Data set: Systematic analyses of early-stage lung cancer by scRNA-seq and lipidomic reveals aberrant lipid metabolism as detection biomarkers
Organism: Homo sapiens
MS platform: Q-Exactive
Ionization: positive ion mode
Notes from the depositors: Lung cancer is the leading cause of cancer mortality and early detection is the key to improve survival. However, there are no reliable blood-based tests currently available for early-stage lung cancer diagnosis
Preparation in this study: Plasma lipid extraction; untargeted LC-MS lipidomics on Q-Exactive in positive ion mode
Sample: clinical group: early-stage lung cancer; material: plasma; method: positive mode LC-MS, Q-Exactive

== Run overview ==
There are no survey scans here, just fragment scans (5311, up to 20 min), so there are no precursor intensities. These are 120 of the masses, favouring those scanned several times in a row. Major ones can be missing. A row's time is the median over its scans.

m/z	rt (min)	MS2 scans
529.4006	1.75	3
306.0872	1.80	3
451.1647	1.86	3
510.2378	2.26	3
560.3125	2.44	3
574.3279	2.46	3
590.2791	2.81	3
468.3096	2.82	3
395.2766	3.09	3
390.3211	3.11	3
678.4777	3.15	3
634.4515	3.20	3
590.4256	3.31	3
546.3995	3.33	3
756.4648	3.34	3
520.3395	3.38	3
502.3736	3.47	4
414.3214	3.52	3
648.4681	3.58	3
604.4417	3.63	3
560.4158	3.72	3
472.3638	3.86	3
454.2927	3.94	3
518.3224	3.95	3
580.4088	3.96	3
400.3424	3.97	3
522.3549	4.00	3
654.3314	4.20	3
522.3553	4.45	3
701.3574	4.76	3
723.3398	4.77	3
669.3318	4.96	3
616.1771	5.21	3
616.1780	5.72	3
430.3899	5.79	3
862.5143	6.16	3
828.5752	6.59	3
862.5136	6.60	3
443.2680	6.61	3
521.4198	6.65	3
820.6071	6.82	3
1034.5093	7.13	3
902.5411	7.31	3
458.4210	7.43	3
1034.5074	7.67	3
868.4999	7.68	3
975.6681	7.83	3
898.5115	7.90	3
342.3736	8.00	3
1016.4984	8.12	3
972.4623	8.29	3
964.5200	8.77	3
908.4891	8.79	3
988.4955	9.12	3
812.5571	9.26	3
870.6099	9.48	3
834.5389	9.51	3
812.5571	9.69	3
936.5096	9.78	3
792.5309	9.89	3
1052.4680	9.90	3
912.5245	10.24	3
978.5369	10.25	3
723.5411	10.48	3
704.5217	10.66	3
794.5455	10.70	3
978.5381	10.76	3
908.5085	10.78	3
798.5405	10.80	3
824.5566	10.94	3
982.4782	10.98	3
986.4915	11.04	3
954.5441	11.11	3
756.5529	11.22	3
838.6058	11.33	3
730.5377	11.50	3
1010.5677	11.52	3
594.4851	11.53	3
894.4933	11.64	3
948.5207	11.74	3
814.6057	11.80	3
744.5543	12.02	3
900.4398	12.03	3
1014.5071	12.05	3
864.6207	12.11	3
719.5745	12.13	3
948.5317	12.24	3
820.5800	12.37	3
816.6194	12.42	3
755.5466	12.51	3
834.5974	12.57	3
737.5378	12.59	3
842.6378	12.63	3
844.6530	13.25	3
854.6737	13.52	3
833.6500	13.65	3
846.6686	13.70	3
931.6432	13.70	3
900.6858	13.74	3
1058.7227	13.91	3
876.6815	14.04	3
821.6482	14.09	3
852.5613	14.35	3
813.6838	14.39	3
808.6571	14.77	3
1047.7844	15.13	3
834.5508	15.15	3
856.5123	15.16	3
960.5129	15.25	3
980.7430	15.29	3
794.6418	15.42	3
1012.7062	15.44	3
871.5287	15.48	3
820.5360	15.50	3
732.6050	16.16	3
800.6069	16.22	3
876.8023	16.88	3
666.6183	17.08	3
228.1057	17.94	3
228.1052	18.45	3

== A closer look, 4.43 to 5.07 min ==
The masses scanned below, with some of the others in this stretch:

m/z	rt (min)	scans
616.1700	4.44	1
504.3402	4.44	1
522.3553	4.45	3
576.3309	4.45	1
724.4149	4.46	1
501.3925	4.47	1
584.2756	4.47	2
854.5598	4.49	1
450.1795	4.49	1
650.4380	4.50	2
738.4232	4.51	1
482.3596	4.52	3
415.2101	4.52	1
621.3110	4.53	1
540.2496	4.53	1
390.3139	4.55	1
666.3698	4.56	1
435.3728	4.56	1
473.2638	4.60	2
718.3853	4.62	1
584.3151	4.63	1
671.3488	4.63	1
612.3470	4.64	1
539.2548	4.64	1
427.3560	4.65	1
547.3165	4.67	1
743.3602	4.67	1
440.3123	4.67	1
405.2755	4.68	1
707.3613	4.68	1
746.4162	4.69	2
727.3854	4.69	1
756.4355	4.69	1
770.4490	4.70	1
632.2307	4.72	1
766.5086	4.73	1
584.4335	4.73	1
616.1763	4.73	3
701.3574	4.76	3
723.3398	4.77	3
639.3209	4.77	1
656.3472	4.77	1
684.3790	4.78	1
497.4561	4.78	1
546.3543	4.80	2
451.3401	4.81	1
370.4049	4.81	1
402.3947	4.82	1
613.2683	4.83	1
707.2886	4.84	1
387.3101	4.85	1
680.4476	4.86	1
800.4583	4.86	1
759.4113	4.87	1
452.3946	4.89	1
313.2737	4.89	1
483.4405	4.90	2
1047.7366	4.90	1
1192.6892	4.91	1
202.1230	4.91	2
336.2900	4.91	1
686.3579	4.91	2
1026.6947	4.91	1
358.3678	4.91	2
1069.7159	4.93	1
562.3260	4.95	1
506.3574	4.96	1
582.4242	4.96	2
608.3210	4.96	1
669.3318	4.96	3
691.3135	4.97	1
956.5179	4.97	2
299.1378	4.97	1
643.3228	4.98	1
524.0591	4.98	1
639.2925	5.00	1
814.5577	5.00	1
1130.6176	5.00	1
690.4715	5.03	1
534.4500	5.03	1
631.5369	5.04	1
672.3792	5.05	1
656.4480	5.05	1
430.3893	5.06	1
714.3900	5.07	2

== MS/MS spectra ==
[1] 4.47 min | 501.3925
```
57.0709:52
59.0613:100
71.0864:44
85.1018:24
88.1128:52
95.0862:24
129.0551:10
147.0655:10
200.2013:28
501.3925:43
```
The ion is C32H53O4+. A better scan would help confirm this.

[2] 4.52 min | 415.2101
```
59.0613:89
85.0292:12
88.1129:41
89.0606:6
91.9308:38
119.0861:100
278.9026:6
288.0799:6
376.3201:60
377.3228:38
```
Tentative composition C24H31O6+. A better scan would help confirm this. Much of the strong signal is not assigned to this ion.

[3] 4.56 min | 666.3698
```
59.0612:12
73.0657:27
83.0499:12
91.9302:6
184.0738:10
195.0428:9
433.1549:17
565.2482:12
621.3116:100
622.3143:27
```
By mass alone: 73.0657 C4H9O+, 59.0612 C2H7N2+.

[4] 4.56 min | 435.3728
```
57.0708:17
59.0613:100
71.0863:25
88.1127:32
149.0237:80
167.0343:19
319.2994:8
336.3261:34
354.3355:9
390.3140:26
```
By mass alone: 88.1127 C5H14N+, 71.0863 C5H11+, 59.0613 C2H7N2+, 57.0708 C4H9+.

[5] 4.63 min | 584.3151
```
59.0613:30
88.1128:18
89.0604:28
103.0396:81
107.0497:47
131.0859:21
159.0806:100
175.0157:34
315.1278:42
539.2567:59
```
By mass alone: 131.0859 C10H11+, 103.0396 C4H7O3+, 89.0604 C4H9O2+, 88.1128 C5H14N+, 59.0613 C2H7N2+. Commonly read as 89.0604 (polyethylene glycol unit), though other structures fit.

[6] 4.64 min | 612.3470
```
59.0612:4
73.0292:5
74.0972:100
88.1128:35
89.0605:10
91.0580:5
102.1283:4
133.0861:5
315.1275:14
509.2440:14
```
By mass alone: 89.0605 C4H9O2+, 88.1128 C5H14N+, 74.0972 C4H12N+.

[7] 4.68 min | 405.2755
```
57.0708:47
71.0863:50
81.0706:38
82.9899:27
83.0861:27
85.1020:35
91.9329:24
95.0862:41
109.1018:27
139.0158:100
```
Tentative composition C21H42O5P+.
Peak formulas, by exact mass:
- m/z 139.0158 C3H8O4P+
- m/z 109.1018 C8H13+
- m/z 95.0862 C7H11+
- m/z 85.1020 C6H13+
- m/z 83.0861 C6H11+
- m/z 82.9899 H4O3P+
- m/z 81.0706 C6H9+
- m/z 71.0863 C5H11+
- m/z 57.0708 C4H9+
Ranked candidates for C21H41O5P [M+H]+:
- CCCCCCCCCCCCCCCCCC(=O)OCC1COP(O)O1 (in silico) (0.17)
- not listed (0.83)

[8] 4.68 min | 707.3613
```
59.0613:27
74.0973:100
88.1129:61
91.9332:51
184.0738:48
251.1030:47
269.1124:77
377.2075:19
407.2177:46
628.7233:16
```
By mass alone: 88.1129 C5H14N+, 74.0973 C4H12N+, 59.0613 C2H7N2+.

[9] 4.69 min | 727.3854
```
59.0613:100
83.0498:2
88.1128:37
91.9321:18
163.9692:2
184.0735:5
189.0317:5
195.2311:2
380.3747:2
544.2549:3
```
By mass alone: 88.1128 C5H14N+, 59.0613 C2H7N2+.

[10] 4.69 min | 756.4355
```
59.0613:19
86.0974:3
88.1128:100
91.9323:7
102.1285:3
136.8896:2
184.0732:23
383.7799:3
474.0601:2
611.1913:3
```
By mass alone: 88.1128 C5H14N+, 59.0613 C2H7N2+.

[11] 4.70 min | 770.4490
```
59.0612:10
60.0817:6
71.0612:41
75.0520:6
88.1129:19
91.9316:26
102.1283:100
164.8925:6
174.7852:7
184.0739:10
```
By mass alone: 102.1283 C6H16N+, 88.1129 C5H14N+, 71.0612 C3H7N2+, 60.0817 C3H10N+, 59.0612 C2H7N2+.

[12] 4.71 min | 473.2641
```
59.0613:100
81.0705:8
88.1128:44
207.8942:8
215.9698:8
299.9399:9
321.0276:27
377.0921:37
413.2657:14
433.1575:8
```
By mass alone: 88.1128 C5H14N+, 81.0705 C6H9+, 59.0613 C2H7N2+.

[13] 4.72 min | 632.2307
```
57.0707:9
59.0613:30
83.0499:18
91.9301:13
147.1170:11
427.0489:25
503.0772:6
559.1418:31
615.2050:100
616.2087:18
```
Neutral losses: NH3 to 615.2050. By mass alone: 147.1170 C11H15+, 59.0613 C2H7N2+, 57.0707 C4H9+.

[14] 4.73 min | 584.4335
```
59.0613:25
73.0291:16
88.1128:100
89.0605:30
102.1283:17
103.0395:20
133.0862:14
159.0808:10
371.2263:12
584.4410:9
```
By mass alone: 103.0395 C4H7O3+, 102.1283 C6H16N+, 89.0605 C4H9O2+, 88.1128 C5H14N+, 73.0291 C3H5O2+, 59.0613 C2H7N2+. Commonly read as 89.0605 (polyethylene glycol unit), though other structures fit.

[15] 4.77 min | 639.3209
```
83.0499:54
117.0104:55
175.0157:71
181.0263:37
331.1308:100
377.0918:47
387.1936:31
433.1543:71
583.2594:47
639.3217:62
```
Neutral losses: C4H8 to 583.2594.

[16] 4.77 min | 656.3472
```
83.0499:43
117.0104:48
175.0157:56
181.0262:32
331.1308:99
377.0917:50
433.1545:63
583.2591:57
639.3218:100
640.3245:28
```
Neutral losses: NH3 to 639.3218. Ranked ion formulas (unconfirmed): C33H56NO8P2+, score 0.16.

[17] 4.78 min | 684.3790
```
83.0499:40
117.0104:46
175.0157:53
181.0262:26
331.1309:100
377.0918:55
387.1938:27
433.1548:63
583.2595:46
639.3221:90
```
Neutral losses: C2H7N to 639.3221.

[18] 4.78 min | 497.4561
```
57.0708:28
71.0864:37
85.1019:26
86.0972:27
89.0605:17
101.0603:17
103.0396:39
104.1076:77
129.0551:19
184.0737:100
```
By mass alone: 104.1076 C5H14NO+, 103.0396 C4H7O3+, 89.0605 C4H9O2+, 86.0972 C5H12N+, 85.1019 C6H13+, 71.0864 C5H11+, 57.0708 C4H9+. Commonly read as 104.1076 (choline), 89.0605 (polyethylene glycol unit), though other structures fit.

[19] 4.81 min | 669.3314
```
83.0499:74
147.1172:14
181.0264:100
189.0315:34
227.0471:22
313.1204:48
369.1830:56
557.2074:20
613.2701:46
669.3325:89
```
Likely formula C34H54O9P2 ([M+H]+, ion C34H55O9P2+).
Peak formulas, by exact mass:
- m/z 669.3325 C34H55O9P2+ (precursor)
- m/z 613.2701 C30H47O9P2+ (loss of C4H8)
- m/z 557.2074 C26H39O9P2+ (loss of C8H16)
- m/z 369.1830 C19H30O5P+
- m/z 313.1204 C15H22O5P+
- m/z 227.0471 C10H12O4P+
- m/z 189.0315 C7H10O4P+
- m/z 181.0264 C5H10O5P+
- m/z 147.1172 C11H15+
- m/z 83.0499 C5H7O+
Ranked candidates for C34H54O9P2 [M+H]+:
- COP(=O)(OCC1(CO)COP(=O)(Oc2ccc(C(C)(C)C)cc2C(C)(C)C)OC1)Oc1ccc(C(C)(C)C)cc1C(C)(C)C (in silico) (0.19)
- not listed (0.81)

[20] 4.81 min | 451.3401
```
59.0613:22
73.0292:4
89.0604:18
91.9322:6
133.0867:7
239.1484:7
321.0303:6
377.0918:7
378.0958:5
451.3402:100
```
By mass alone: 89.0604 C4H9O2+, 73.0292 C3H5O2+, 59.0613 C2H7N2+. Commonly read as 89.0604 (polyethylene glycol unit), though other structures fit.

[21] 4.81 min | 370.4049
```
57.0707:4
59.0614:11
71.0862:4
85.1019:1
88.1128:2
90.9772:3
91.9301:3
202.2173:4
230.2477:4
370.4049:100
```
Tentative composition C24H52NO+.

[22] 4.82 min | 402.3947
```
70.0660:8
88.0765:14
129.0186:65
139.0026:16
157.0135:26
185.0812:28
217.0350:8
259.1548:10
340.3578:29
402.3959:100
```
By mass alone: 88.0765 C4H10NO+, 70.0660 C4H8N+.

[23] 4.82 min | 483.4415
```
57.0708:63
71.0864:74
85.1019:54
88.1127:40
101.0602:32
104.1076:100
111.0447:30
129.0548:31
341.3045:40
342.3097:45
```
By mass alone: 104.1076 C5H14NO+, 88.1127 C5H14N+, 85.1019 C6H13+, 71.0864 C5H11+, 57.0708 C4H9+. Commonly read as 104.1076 (choline), though other structures fit.

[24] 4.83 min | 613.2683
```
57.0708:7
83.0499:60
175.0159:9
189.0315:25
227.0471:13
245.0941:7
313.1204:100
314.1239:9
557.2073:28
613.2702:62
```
Neutral losses: C4H8 to 557.2073. By mass alone: 57.0708 C4H9+.

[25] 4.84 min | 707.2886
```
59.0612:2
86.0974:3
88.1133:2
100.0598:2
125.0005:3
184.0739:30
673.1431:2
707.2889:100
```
By mass alone: 88.1133 C5H14N+, 86.0974 C5H12N+, 59.0612 C2H7N2+.

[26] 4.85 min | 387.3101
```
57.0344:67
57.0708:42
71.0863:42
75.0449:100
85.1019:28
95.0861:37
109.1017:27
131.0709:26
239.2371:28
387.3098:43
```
Likely formula C22H42O5 ([M+H]+, ion C22H43O5+).
Peak formulas, by exact mass:
- m/z 387.3098 C22H43O5+ (precursor)
- m/z 239.2371 C16H31O+ (loss of C6H12O4)
- m/z 131.0709 C6H11O3+
- m/z 109.1017 C8H13+
- m/z 95.0861 C7H11+
- m/z 85.1019 C6H13+
- m/z 75.0449 C3H7O2+
- m/z 71.0863 C5H11+
- m/z 57.0708 C4H9+
- m/z 57.0344 C3H5O+

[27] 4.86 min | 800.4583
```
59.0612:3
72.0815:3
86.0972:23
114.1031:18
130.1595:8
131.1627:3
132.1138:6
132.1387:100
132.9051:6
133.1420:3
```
By mass alone: 132.1387 C7H18NO+, 132.1138 C5H14N3O+, 130.1595 C8H20N+, 86.0972 C5H12N+.

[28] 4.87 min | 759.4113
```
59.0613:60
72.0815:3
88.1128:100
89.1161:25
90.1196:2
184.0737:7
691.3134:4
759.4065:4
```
By mass alone: 88.1128 C5H14N+, 59.0613 C2H7N2+.

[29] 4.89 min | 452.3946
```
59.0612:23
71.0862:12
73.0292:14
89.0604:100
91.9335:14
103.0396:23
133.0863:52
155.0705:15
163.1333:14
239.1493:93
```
Tentatively CCCCCCCCCCCCCCOCCOCCOCCOCCOCCO or a related isomer (C24H50O6, [M+NH4]+). Likely class: Organooxygen compounds.
Peak formulas, by exact mass:
- m/z 239.1493 C10H23O6+
- m/z 163.1333 C8H19O3+
- m/z 155.0705 C8H11O3+
- m/z 103.0396 C4H7O3+
- m/z 73.0292 C3H5O2+
- m/z 71.0862 C5H11+

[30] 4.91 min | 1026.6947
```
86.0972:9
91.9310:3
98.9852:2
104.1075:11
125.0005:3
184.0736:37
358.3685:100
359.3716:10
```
By mass alone: 104.1075 C5H14NO+, 86.0972 C5H12N+.

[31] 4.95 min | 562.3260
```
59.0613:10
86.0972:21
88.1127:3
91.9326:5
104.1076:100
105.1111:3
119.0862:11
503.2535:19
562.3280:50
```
Tentatively the lipid LPC 18:0 (C26H54NO7P, [M+K]+).
Peak formulas, by exact mass:
- m/z 562.3280 C26H54KNO7P+ (precursor)
- m/z 503.2535 C23H45KO7P+ (loss of C3H9N)
- m/z 119.0862 C9H11+
- m/z 104.1076 C5H14NO+
- m/z 86.0972 C5H12N+

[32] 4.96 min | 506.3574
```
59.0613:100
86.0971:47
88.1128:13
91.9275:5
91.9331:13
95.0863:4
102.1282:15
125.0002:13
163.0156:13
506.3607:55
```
Tentative composition C26H53NO6P+.

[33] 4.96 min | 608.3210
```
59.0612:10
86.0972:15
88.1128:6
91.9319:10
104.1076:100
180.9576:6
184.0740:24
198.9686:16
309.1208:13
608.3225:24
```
Tentative composition C28H51NO11P+.
Peak formulas, by exact mass:
- m/z 608.3225 C28H51NO11P+ (precursor)
- m/z 104.1076 C5H14NO+
- m/z 88.1128 C5H14N+
- m/z 86.0972 C5H12N+
Ranked candidates for C28H50NO11P [M+H]+:
- 2-(prostaglandin G2)-glycero-3-phosphocholine, CCCCCC(C=CC1C2CC(OO2)C1CC=CCCCC(=O)OC(CO)COP(=O)([O-])OCC[N+](C)(C)C)OO (0.25)
- CCCCCC(O)C=CC1C(O)CC(O)C1CC=CCC(=O)OC(COC(C)=O)COP(=O)([O-])OCC[N+](C)(C)C (0.06)
- CCCCCC(O)C=CC1C(O)CC(O)C1CC=CCC(=O)OCC(COP(=O)([O-])OCC[N+](C)(C)C)OC(C)=O (0.05)
- not listed (0.64)

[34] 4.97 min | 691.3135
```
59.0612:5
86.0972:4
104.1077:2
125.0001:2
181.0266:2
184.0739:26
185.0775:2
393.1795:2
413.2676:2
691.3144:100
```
Appears at about the same time as scan 19, and together they fit one molecule, C34H54O9P2, as [M+H]+ there and [M+Na]+ here. Without that clue: By mass alone: 104.1077 C5H14NO+, 86.0972 C5H12N+, 59.0612 C2H7N2+.

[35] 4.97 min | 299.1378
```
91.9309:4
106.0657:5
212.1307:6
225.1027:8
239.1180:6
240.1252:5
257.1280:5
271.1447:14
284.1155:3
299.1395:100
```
Neutral losses: CO to 271.1447, C2H2O to 257.1280, C2H4O2 to 239.1180. By mass alone: 106.0657 C7H8N+.

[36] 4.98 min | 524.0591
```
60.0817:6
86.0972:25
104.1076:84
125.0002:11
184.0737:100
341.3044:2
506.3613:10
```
By mass alone: 104.1076 C5H14NO+, 86.0972 C5H12N+, 60.0817 C3H10N+. Commonly read as 104.1076 (choline), though other structures fit.

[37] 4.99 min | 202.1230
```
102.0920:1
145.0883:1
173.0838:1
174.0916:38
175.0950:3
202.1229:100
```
Tentatively 6-ethoxy-2,4-dimethylquinoline, CCOc1ccc2nc(C)cc(C)c2c1 (C13H15NO, [M+H]+). Likely class: Quinolines and derivatives.
Peak formulas, by exact mass:
- m/z 202.1229 C13H16NO+ (precursor)
- m/z 174.0916 C11H12NO+ (loss of C2H4)
Ranked candidates for C13H15NO [M+H]+:
- 6-ethoxy-2,4-dimethylquinoline, CCOc1ccc2nc(C)cc(C)c2c1 (0.67)
- not listed (0.33)

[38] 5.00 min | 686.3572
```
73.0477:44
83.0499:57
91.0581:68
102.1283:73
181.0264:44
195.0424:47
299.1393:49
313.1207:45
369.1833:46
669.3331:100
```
Comes out with scan 19, and the two masses fit one molecule, C34H54O9P2, as [M+H]+ there and [M+NH4]+ here. That would make the ion C34H58NO9P2+.
Peak formulas, by exact mass:
- m/z 669.3331 C34H55O9P2+ (loss of NH3)
- m/z 369.1833 C19H30O5P+
- m/z 313.1207 C15H22O5P+
- m/z 299.1393 C14H21NO6+•
- m/z 195.0424 C6H12O5P+
- m/z 181.0264 C5H10O5P+
- m/z 83.0499 C5H7O+

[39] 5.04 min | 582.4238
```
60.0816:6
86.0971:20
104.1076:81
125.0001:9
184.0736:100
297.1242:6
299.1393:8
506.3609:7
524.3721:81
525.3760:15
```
By mass alone: 104.1076 C5H14NO+, 86.0971 C5H12N+, 60.0816 C3H10N+. Commonly read as 104.1076 (choline), though other structures fit.

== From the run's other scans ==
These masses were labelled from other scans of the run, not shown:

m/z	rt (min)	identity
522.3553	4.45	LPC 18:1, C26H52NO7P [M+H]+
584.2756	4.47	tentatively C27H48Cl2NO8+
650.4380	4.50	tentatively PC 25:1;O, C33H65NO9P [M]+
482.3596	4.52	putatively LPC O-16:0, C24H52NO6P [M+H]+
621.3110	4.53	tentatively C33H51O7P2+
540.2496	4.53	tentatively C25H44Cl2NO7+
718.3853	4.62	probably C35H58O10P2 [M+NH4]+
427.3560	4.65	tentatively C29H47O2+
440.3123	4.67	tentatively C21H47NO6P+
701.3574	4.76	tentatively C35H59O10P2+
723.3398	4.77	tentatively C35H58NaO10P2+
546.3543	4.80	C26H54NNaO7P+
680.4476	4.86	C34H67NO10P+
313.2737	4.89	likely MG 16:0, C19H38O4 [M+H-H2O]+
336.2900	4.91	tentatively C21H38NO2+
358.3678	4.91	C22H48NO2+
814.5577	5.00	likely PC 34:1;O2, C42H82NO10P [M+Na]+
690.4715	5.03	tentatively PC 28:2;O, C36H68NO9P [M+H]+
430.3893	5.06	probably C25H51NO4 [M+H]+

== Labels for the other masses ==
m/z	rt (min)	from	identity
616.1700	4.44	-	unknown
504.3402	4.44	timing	probably [M+Na]+ of the molecule that gives 482.3596 (putatively LPC O-16:0)
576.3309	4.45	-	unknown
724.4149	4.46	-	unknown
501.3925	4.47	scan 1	probably C32H53O4+
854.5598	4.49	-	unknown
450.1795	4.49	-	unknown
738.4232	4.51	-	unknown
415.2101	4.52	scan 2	tentatively C24H31O6+ (the spectrum may be mixed)
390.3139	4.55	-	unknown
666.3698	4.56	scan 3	unknown
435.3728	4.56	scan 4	unknown
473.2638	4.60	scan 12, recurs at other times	unknown (perhaps background, or a peak's tail)
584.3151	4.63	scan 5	unknown
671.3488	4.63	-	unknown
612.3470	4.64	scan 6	unknown
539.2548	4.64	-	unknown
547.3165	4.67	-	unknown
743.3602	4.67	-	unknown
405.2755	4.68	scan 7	tentatively C21H42O5P+
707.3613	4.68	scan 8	unknown
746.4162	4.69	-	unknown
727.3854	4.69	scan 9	unknown
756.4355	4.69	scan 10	unknown
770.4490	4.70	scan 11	unknown
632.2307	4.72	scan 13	unknown
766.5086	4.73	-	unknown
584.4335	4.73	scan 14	unknown
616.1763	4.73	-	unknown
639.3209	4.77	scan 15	unknown
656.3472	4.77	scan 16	unknown
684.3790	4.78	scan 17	unknown
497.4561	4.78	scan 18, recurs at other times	unknown (perhaps background, or a peak's tail)
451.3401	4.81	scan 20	unknown
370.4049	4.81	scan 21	tentatively C24H52NO+
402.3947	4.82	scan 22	unknown
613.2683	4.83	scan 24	unknown
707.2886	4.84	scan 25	unknown
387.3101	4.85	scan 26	probably C22H42O5 [M+H]+
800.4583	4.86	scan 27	unknown
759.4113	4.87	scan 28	unknown
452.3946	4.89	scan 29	tentatively CCCCCCCCCCCCCCOCCOCCOCCOCCOCCO or an isomer, C24H50O6 [M+NH4]+, usually a lab contaminant
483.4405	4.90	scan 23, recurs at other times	unknown (perhaps background, or a peak's tail)
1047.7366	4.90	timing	probably [2M+H]+ of the molecule that gives 562.3260 (tentatively LPC 18:0)
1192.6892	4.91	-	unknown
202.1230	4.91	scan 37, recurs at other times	tentatively 6-ethoxy-2,4-dimethylquinoline, C13H15NO [M+H]+ (perhaps background, or a peak's tail)
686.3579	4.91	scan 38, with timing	probably [M+NH4]+ of the molecule that gives 669.3318 (C34H54O9P2)
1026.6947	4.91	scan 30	unknown
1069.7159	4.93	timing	probably [2M+Na]+ of the molecule that gives 562.3260 (tentatively LPC 18:0)
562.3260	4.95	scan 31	tentatively LPC 18:0, C26H54NO7P [M+K]+
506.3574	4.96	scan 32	tentatively C26H53NO6P+
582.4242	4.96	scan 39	unknown
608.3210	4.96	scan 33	tentatively C28H51NO11P+
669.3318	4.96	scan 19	probably C34H54O9P2 [M+H]+
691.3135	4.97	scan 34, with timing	probably [M+Na]+ of the molecule that gives 669.3318 (C34H54O9P2)
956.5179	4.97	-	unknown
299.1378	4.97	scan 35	unknown
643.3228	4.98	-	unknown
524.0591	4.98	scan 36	unknown
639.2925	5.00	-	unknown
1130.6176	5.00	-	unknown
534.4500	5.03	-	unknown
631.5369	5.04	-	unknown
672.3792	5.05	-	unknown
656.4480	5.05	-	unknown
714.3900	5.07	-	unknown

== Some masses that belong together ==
- At 4.52 min, 2 masses probably come from one molecule, putatively LPC O-16:0 (C24H52NO6P): 482.3596 [M+H]+ and 504.3402 [M+Na]+.
- At 4.95 min, 3 masses probably come from one molecule, tentatively LPC 18:0 (C26H54NO7P): 562.3260 [M+K]+, 1047.7366 [2M+H]+ and 1069.7159 [2M+Na]+.
- At 4.96 min, 3 masses probably come from one molecule, C34H54O9P2: 669.3318 [M+H]+, 691.3135 [M+Na]+ and 686.3579 [M+NH4]+.